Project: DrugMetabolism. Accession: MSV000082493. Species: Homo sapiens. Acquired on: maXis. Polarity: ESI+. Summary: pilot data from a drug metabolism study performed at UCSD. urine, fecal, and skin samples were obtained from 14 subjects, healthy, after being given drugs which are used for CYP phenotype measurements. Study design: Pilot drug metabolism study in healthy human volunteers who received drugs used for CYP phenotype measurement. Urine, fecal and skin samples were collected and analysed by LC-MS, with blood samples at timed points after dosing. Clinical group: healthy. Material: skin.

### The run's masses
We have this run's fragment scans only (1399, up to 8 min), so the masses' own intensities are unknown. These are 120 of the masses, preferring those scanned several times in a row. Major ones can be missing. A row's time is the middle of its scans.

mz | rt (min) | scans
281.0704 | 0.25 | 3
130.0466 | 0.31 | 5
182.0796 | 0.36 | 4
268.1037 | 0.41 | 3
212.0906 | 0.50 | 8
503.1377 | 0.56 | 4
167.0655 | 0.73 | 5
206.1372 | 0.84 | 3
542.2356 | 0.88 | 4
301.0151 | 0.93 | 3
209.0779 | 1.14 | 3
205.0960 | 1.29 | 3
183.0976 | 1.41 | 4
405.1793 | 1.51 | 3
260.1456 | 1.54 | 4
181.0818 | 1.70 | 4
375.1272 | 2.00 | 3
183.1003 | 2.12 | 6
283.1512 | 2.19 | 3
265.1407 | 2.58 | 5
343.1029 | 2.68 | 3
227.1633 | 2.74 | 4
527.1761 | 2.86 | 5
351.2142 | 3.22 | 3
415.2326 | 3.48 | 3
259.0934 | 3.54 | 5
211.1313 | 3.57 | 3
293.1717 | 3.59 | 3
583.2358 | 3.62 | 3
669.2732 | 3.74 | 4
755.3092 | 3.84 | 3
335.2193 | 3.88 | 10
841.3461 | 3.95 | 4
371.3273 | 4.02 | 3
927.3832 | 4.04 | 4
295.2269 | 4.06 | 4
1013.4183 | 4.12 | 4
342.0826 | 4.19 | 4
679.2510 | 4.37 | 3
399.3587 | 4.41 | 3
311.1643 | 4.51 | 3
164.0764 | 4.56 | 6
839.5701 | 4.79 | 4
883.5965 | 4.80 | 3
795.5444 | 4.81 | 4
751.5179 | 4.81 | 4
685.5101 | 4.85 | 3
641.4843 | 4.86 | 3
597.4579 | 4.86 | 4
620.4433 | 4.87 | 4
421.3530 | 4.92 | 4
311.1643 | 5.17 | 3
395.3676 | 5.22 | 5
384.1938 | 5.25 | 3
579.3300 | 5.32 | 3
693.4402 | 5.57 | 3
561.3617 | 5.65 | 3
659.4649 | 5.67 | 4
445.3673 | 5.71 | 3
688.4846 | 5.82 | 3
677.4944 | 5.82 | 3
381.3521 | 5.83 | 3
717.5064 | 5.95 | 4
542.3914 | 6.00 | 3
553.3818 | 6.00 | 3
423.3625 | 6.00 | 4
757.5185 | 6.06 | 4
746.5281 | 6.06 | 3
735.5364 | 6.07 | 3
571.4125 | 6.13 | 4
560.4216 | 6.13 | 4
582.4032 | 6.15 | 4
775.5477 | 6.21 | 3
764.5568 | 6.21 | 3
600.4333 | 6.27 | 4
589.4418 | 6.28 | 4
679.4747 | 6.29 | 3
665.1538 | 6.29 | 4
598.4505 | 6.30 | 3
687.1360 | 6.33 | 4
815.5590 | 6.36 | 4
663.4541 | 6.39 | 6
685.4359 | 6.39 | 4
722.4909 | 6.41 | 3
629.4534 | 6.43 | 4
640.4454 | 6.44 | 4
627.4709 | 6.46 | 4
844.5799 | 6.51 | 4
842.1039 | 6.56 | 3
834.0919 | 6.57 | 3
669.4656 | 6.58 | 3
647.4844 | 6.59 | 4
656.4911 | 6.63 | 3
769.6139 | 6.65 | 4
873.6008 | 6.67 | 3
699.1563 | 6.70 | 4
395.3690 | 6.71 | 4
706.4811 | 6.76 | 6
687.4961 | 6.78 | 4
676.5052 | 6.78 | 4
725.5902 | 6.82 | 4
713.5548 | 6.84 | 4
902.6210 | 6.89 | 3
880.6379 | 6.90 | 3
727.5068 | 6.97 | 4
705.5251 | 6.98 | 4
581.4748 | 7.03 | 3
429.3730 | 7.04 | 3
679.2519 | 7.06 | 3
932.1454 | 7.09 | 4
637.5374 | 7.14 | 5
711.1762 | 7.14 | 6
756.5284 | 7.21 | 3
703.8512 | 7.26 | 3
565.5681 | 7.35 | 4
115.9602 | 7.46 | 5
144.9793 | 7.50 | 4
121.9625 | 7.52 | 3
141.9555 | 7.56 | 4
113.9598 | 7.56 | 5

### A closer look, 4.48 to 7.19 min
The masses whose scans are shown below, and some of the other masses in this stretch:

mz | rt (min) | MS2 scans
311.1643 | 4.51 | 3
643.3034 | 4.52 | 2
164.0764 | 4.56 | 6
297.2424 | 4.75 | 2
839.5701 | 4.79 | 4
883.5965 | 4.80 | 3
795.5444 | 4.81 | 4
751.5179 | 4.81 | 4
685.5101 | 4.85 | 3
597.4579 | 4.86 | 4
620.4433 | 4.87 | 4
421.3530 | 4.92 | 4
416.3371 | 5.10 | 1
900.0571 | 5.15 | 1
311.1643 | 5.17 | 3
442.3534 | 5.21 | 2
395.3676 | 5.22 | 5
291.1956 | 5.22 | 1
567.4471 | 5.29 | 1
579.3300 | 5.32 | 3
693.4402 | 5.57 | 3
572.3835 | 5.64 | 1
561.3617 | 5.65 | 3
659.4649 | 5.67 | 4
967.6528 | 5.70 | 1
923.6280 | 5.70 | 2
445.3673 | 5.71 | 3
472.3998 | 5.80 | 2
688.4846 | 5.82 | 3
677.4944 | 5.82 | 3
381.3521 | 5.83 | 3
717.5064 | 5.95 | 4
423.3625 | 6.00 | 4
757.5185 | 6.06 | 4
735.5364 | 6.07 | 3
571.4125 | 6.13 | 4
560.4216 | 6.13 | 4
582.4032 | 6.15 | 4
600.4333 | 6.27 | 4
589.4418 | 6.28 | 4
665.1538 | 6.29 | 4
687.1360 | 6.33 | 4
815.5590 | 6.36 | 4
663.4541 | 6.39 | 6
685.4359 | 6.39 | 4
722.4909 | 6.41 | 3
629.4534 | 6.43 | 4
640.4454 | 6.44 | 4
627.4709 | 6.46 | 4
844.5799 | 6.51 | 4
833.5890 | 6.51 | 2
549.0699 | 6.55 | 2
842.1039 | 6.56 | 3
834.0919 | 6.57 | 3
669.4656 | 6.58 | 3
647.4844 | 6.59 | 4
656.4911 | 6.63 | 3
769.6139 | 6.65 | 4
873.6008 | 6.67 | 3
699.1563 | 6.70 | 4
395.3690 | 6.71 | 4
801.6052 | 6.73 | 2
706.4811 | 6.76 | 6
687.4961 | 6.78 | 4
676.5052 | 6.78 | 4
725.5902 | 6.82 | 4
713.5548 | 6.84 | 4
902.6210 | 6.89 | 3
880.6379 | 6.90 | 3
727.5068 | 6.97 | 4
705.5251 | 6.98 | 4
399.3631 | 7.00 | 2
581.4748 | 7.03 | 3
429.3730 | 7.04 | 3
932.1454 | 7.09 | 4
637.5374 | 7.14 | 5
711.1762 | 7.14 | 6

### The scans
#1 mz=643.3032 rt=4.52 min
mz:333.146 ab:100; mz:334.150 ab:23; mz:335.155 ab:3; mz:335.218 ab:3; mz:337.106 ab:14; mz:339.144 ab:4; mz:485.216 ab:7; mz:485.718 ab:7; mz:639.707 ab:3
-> [2M+Na]+ of C20H22O3: Avobenzone, COc1ccc(C(=O)CC(=O)c2ccc(C(C)(C)C)cc2)cc1. Estimated probability 0.91. Likely class: Linear 1,3-diarylpropanoids. This ion alone may not settle the call.
Peaks:
m/z 337.106 C20H17O5+

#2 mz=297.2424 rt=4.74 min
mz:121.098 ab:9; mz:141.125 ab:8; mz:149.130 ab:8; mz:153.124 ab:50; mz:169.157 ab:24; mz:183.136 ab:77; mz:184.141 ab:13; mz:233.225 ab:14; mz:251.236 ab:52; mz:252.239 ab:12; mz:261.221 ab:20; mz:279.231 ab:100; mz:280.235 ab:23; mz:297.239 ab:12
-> C18H33O3+; most likely C18H32O3 as [M+H]+. No structure assigned. Estimated probability 0.86.
Peaks:
m/z 141.125 C9H17O+
m/z 149.130 C11H17+
m/z 169.157 C11H21O+
m/z 183.136 C11H19O2+
m/z 233.225 C17H29+ (CH2O2 + H2O lost)
m/z 251.236 C17H31O+ (CH2O2 lost)
m/z 261.221 C18H29O+ (2 H2O lost)
m/z 279.231 C18H31O2+ (H2O lost)
m/z 297.239 C18H33O3+ (precursor)

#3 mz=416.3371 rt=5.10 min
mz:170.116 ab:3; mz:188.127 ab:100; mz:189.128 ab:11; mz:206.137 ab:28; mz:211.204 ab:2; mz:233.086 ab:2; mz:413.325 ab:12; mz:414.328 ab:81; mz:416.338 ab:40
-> C23H46NO5+; most likely C23H45NO5 as [M+H]+. No structure assigned. Estimated probability 0.91. Likely class: Fatty Acyls.
Ranked candidates for C23H45NO5 [M+H]+:
CCCCCCCCCCCCCC(=O)OCCCNC(=O)C(O)C(C)(C)CO (in silico) 0.20
something else 0.80
Peaks:
m/z 188.127 C9H18NO3+
m/z 206.137 C9H20NO4+
m/z 416.338 C23H46NO5+ (precursor)

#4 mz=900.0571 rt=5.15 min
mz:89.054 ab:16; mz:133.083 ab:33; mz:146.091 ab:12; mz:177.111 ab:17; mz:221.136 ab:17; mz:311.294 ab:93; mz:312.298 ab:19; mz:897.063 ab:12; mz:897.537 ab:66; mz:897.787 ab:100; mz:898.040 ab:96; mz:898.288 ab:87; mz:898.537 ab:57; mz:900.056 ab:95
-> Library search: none. Formula: undetermined.

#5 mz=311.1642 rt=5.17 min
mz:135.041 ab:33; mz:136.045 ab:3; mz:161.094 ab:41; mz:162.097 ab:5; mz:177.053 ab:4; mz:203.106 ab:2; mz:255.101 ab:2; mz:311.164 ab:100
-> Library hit: Avobenzone; C20H22O3; [M+H]+; COc1ccc(C(=O)CC(=O)c2ccc(C(C)(C)C)cc2)cc1. Class: Linear 1,3-diarylpropanoids.
Peaks:
m/z 161.094 C11H13O+ (*C(=O)c1ccc(C(C)(C)C)cc1)
m/z 177.053 C10H9O3+ (*C(=O)CC(=O)c1ccc(OC)cc1)
m/z 203.106 C13H15O2+ (*C(=O)CC(=O)c1ccc(C(C)(C)C)cc1)
m/z 255.101 C16H15O3+ (*c1ccc(C(=O)CC(=O)c2ccc(OC)cc2)cc1)
m/z 311.164 C20H23O3+ (precursor)

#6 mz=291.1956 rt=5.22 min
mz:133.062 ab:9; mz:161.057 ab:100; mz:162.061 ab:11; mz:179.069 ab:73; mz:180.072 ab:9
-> Neutral formula C18H26O3 ([M+H]+); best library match Octinoxate, SMILES CCCCC(CC)COC(=O)C=Cc1ccc(OC)cc1. Class: Cinnamic acids and derivatives.
Peaks:
m/z 133.062 C9H9O+ (*C=Cc1ccc(OC)cc1)
m/z 161.057 C10H9O2+ (*C(=O)C=Cc1ccc(OC)cc1)
m/z 179.069 C10H11O3+ (*OC(=O)C=Cc1ccc(OC)cc1)

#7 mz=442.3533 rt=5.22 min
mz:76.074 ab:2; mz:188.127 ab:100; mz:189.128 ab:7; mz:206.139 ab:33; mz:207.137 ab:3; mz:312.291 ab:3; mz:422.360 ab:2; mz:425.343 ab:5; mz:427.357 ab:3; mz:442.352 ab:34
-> C25H48NO5+; most likely C25H47NO5 as [M+H]+. No structure assigned. Estimated probability 0.94. Likely class: Fatty Acyls.
Peaks:
m/z 188.127 C9H18NO3+
m/z 206.139 C9H20NO4+
m/z 442.352 C25H48NO5+ (precursor)

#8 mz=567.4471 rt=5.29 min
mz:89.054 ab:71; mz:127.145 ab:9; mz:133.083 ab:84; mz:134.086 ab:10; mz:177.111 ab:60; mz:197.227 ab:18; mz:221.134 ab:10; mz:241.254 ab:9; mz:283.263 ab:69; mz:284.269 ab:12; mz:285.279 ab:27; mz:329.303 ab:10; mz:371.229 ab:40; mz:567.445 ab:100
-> C30H63O9+; most likely C30H62O9 as [M+H]+. No structure assigned. Estimated probability 0.91. Likely class: Organooxygen compounds.
Ranked candidates for C30H62O9 [M+H]+:
CCCCCCCCCCCCCCOCCOCCOCCOCCOCCOCCOCCOCCO 0.38
something else 0.62
Peaks:
m/z 133.083 C6H13O3+
m/z 177.111 C8H17O4+
m/z 197.227 C14H29+
m/z 221.134 C10H21O5+
m/z 283.263 C18H35O2+
m/z 285.279 C18H37O2+
m/z 329.303 C20H41O3+
m/z 567.445 C30H63O9+ (precursor)

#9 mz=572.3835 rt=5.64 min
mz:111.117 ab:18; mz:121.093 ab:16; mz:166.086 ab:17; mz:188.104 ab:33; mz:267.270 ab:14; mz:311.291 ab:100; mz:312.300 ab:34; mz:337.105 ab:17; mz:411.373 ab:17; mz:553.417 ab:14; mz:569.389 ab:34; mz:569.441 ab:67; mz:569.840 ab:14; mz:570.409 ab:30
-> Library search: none. Formula: undetermined. Small ions: 111.117 C8H15+.

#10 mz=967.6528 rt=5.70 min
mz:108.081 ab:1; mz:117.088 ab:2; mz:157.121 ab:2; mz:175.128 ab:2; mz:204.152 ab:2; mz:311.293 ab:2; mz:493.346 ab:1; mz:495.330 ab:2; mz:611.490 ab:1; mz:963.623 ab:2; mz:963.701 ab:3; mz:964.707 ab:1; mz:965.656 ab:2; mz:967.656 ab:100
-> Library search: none. Formula: undetermined. Small ions: 108.081 C7H10N+.

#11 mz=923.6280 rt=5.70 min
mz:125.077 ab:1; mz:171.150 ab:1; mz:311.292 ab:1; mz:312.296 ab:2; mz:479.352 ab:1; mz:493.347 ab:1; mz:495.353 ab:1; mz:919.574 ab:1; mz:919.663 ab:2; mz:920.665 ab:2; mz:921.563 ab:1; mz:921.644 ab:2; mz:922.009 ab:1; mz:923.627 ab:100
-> Ion formula probably C46H92NaO16+. This scan alone may not settle the call.

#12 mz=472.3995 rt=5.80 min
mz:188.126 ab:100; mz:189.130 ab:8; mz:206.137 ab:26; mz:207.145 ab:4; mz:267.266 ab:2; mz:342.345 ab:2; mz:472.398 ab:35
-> Composition C27H54NO5+; not identified further. Estimated probability 0.99. Likely class: Fatty Acyls.
Peaks:
m/z 188.126 C9H18NO3+
m/z 206.137 C9H20NO4+
m/z 472.398 C27H54NO5+ (precursor)

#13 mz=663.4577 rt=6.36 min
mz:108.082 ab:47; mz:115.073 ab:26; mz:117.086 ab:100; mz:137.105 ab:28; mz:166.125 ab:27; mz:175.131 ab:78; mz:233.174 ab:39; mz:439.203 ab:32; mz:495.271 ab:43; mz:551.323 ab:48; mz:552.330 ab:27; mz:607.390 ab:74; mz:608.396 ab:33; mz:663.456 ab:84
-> Composition C42H64O4P+; not identified further. This scan alone may not settle the call. Much of the strong signal is not assigned to this ion.

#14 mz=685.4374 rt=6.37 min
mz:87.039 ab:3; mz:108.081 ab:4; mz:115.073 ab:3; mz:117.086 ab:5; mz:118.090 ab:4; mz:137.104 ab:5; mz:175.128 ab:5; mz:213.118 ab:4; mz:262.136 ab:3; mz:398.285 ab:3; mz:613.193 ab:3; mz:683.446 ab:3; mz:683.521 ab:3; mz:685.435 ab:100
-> Composition C42H63NaO4P+; not identified further. This ion alone may not settle the call.

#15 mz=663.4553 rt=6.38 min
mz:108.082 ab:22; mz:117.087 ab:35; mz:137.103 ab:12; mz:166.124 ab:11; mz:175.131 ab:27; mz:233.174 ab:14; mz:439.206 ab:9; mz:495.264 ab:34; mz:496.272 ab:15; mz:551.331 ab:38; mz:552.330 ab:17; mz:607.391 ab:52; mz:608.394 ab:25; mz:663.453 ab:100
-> Tentatively Tris(2,4-di-tert-butylphenyl)phosphate, CC(C)(C)c1ccc(OP(=O)(Oc2ccc(C(C)(C)C)cc2C(C)(C)C)Oc2ccc(C(C)(C)C)cc2C(C)(C)C)c(C(C)(C)C)c1 (C42H63O4P, [M+H]+).

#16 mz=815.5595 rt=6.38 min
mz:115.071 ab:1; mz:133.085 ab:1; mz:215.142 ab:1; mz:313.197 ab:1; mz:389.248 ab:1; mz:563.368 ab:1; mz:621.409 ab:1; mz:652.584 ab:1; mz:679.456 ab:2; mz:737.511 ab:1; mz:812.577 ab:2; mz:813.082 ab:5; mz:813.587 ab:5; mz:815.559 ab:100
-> Ion formula probably C46H81NaO8P+. This ion alone may not settle the call.

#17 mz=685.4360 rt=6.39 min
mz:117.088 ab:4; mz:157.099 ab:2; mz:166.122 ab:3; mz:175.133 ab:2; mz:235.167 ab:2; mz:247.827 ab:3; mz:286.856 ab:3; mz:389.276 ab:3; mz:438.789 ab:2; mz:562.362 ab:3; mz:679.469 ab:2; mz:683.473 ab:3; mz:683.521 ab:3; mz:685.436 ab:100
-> Comes out with scan 15, and together they fit one molecule, C42H63O4P, as [M+H]+ there and [M+Na]+ here. So this ion is probably C42H63NaO4P+.

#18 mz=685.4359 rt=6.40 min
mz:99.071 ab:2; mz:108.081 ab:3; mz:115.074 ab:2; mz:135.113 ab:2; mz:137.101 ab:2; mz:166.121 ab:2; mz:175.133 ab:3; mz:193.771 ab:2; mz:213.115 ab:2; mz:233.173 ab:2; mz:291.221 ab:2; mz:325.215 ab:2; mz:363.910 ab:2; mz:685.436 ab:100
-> Comes out with scan 15, and together they fit one molecule, C42H63O4P, as [M+H]+ there and [M+Na]+ here. So this ion is probably C42H63NaO4P+.

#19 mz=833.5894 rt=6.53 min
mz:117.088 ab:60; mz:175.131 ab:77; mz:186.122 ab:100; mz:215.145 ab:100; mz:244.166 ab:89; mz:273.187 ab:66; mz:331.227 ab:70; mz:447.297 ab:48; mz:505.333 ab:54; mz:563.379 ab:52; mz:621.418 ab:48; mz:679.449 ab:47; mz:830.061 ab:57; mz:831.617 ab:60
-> Ion formula probably C48H83NO8P+. What was isolated is the M+1 isotope of that ion. Estimated probability 0.59.

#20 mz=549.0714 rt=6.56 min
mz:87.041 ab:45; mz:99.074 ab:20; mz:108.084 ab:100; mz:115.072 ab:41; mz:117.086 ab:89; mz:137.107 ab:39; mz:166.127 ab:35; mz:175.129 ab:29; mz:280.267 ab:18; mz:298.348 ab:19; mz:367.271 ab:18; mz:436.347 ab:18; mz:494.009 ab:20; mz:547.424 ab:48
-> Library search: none. Formula: undetermined. Small ions: 137.107 C8H13N2+.

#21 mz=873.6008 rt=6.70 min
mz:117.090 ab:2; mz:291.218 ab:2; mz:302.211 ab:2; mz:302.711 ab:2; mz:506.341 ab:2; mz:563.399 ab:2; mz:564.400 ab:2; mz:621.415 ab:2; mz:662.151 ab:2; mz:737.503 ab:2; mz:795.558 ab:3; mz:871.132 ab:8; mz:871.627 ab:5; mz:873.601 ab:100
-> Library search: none. Formula: undetermined.

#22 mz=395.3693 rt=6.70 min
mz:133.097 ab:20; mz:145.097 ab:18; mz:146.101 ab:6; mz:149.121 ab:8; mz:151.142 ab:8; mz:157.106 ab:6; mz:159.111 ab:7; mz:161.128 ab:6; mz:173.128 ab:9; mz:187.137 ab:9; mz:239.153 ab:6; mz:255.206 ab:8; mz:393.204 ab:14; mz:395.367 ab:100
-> Ion formula probably C29H47+. This scan alone may not settle the call.

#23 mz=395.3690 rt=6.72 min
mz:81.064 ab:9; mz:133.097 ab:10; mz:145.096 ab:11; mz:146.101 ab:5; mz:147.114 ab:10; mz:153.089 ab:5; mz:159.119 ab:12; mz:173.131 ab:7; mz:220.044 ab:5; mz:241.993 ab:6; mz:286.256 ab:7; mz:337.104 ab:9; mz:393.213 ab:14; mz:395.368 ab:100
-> Ion formula probably C29H47+. This scan alone may not settle the call.

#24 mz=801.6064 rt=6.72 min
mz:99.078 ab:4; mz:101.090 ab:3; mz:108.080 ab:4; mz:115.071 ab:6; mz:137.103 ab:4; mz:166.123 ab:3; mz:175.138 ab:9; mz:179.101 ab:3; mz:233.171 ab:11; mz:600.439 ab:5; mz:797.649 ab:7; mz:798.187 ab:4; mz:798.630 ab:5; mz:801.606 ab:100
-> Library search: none. Formula: undetermined. Small ions: 108.080 C7H10N+.

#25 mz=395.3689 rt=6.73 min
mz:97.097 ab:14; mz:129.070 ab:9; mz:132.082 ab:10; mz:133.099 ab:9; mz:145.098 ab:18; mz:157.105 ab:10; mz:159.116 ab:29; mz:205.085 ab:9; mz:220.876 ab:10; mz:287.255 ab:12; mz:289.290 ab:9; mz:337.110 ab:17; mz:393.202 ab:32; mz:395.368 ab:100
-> Ion formula probably C29H47+. This scan alone may not settle the call.

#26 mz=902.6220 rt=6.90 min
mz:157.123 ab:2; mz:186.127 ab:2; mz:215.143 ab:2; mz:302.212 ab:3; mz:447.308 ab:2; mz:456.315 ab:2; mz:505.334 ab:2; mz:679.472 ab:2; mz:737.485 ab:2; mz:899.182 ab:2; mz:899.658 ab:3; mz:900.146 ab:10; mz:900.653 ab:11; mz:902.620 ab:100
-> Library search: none. Formula: undetermined. Small ions: 157.123 C9H17O2+.

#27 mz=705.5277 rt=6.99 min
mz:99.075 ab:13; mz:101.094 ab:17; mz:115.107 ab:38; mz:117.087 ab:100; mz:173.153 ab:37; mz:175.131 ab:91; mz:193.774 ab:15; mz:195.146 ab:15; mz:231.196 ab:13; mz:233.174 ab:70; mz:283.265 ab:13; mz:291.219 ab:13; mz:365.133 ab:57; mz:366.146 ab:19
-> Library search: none. Formula: undetermined.

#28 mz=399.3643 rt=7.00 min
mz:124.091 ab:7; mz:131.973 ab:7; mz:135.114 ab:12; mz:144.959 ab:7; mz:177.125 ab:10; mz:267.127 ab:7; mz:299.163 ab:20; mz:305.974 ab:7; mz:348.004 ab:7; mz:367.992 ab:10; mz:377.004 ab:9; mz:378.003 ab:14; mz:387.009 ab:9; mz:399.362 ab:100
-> Ion formula probably C28H47O+. This scan alone may not settle the call.

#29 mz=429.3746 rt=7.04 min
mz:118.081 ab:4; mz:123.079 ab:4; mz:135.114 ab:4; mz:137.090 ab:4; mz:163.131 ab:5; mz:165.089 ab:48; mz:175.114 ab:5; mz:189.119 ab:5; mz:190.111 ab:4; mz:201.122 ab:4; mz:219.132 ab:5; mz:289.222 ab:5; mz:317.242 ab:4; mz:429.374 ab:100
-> Composition C29H49O2+; not identified further. This scan alone may not settle the call. Estimated probability 0.95.
Peaks:
m/z 123.079 C8H11O+
m/z 135.114 C10H15+
m/z 165.089 C10H13O2+
m/z 317.242 C21H33O2+
m/z 429.374 C29H49O2+ (precursor)

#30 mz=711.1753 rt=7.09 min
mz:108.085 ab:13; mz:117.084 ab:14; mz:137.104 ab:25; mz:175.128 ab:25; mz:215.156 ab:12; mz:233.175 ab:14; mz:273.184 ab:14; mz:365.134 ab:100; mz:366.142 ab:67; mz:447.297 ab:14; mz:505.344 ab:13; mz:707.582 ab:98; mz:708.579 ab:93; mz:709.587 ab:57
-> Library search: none. Formula: undetermined.

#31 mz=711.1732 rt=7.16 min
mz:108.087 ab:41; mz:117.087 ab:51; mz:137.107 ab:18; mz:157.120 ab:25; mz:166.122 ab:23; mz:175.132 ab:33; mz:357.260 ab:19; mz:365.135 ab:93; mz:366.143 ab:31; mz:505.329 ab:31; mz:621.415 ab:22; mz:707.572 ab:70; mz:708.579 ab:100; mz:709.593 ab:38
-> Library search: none. Formula: undetermined. Small ions: 137.107 C8H13N2+.

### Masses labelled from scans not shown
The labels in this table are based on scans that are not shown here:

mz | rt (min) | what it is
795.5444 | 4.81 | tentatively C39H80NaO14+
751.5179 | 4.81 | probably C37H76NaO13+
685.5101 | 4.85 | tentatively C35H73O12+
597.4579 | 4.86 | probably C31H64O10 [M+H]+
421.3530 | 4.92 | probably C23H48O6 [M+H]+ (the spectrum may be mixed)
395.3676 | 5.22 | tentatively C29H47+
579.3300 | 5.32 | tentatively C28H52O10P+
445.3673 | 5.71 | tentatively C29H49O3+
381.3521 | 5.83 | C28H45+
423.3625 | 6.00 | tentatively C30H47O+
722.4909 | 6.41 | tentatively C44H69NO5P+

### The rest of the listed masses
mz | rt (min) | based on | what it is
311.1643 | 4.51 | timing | probably [M+H]+ of the molecule that gives 643.3034 (likely Avobenzone)
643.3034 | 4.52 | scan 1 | likely Avobenzone, C20H22O3 [2M+Na]+
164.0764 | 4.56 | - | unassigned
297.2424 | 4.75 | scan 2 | probably C18H32O3 [M+H]+
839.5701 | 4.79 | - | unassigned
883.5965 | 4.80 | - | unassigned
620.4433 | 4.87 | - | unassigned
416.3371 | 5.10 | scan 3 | probably C23H45NO5 [M+H]+
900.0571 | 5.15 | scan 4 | unassigned
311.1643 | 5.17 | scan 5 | putatively Avobenzone, C20H22O3 [M+H]+
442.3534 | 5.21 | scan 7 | probably C25H47NO5 [M+H]+
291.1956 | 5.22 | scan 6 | putatively Octinoxate, C18H26O3 [M+H]+, usually a lab contaminant
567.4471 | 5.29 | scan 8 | probably C30H62O9 [M+H]+, in a PEG-type series, so probably a contaminant
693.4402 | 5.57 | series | probably an ethoxylated polymer, in a series 44.026 Da apart in neutral mass
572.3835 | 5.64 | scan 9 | unassigned
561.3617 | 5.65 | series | probably an ethoxylated polymer, in a series 44.026 Da apart in neutral mass
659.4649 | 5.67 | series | probably an ethoxylated polymer, in a series 44.026 Da apart in neutral mass
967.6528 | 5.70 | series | probably an ethoxylated polymer, in a series 44.026 Da apart in neutral mass
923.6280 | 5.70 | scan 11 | tentatively C46H92NaO16+, in a PEG-type series, so probably a contaminant
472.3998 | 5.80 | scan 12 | C27H54NO5+
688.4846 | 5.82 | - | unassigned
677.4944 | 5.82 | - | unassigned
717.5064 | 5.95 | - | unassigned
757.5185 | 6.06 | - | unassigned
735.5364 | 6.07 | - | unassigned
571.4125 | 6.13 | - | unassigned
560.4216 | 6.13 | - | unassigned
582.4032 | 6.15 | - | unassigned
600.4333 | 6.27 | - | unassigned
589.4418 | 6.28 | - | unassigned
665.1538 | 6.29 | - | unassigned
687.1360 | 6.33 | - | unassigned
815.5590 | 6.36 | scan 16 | tentatively C46H81NaO8P+
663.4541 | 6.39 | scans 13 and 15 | tentatively Tris(2,4-di-tert-butylphenyl)phosphate, C42H63O4P [M+H]+, usually a lab contaminant
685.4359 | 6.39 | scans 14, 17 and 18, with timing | probably [M+Na]+ of the molecule that gives 663.4541 (tentatively Tris(2,4-di-tert-butylphenyl)phosphate), usually a lab contaminant
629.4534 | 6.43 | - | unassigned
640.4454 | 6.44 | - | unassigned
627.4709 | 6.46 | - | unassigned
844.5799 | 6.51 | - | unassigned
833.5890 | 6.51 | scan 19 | perhaps an isotope peak of C48H83NO8P+
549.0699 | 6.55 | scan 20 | unassigned
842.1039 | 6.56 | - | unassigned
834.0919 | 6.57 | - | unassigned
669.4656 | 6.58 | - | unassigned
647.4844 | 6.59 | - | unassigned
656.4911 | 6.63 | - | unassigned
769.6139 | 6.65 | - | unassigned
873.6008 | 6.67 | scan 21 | unassigned
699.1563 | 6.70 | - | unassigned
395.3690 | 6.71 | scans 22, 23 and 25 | tentatively C29H47+
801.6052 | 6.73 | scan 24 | unassigned
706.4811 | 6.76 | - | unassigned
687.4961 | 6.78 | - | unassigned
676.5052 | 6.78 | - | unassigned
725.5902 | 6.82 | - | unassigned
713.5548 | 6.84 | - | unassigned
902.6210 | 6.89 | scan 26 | unassigned
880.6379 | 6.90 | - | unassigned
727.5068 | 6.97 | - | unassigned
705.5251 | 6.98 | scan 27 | unassigned
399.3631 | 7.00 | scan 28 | tentatively C28H47O+
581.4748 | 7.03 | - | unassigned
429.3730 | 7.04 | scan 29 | probably C29H49O2+
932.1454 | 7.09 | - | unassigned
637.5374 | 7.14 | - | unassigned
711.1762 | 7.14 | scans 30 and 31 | unassigned

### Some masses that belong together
- At 4.52 min, 2 masses probably come from one molecule, likely Avobenzone (C20H22O3): 643.3034 [2M+Na]+ and 311.1643 [M+H]+.
- At 6.39 min, 2 masses probably come from one molecule, tentatively Tris(2,4-di-tert-butylphenyl)phosphate (C42H63O4P), usually a lab contaminant: 663.4541 [M+H]+ and 685.4359 [M+Na]+.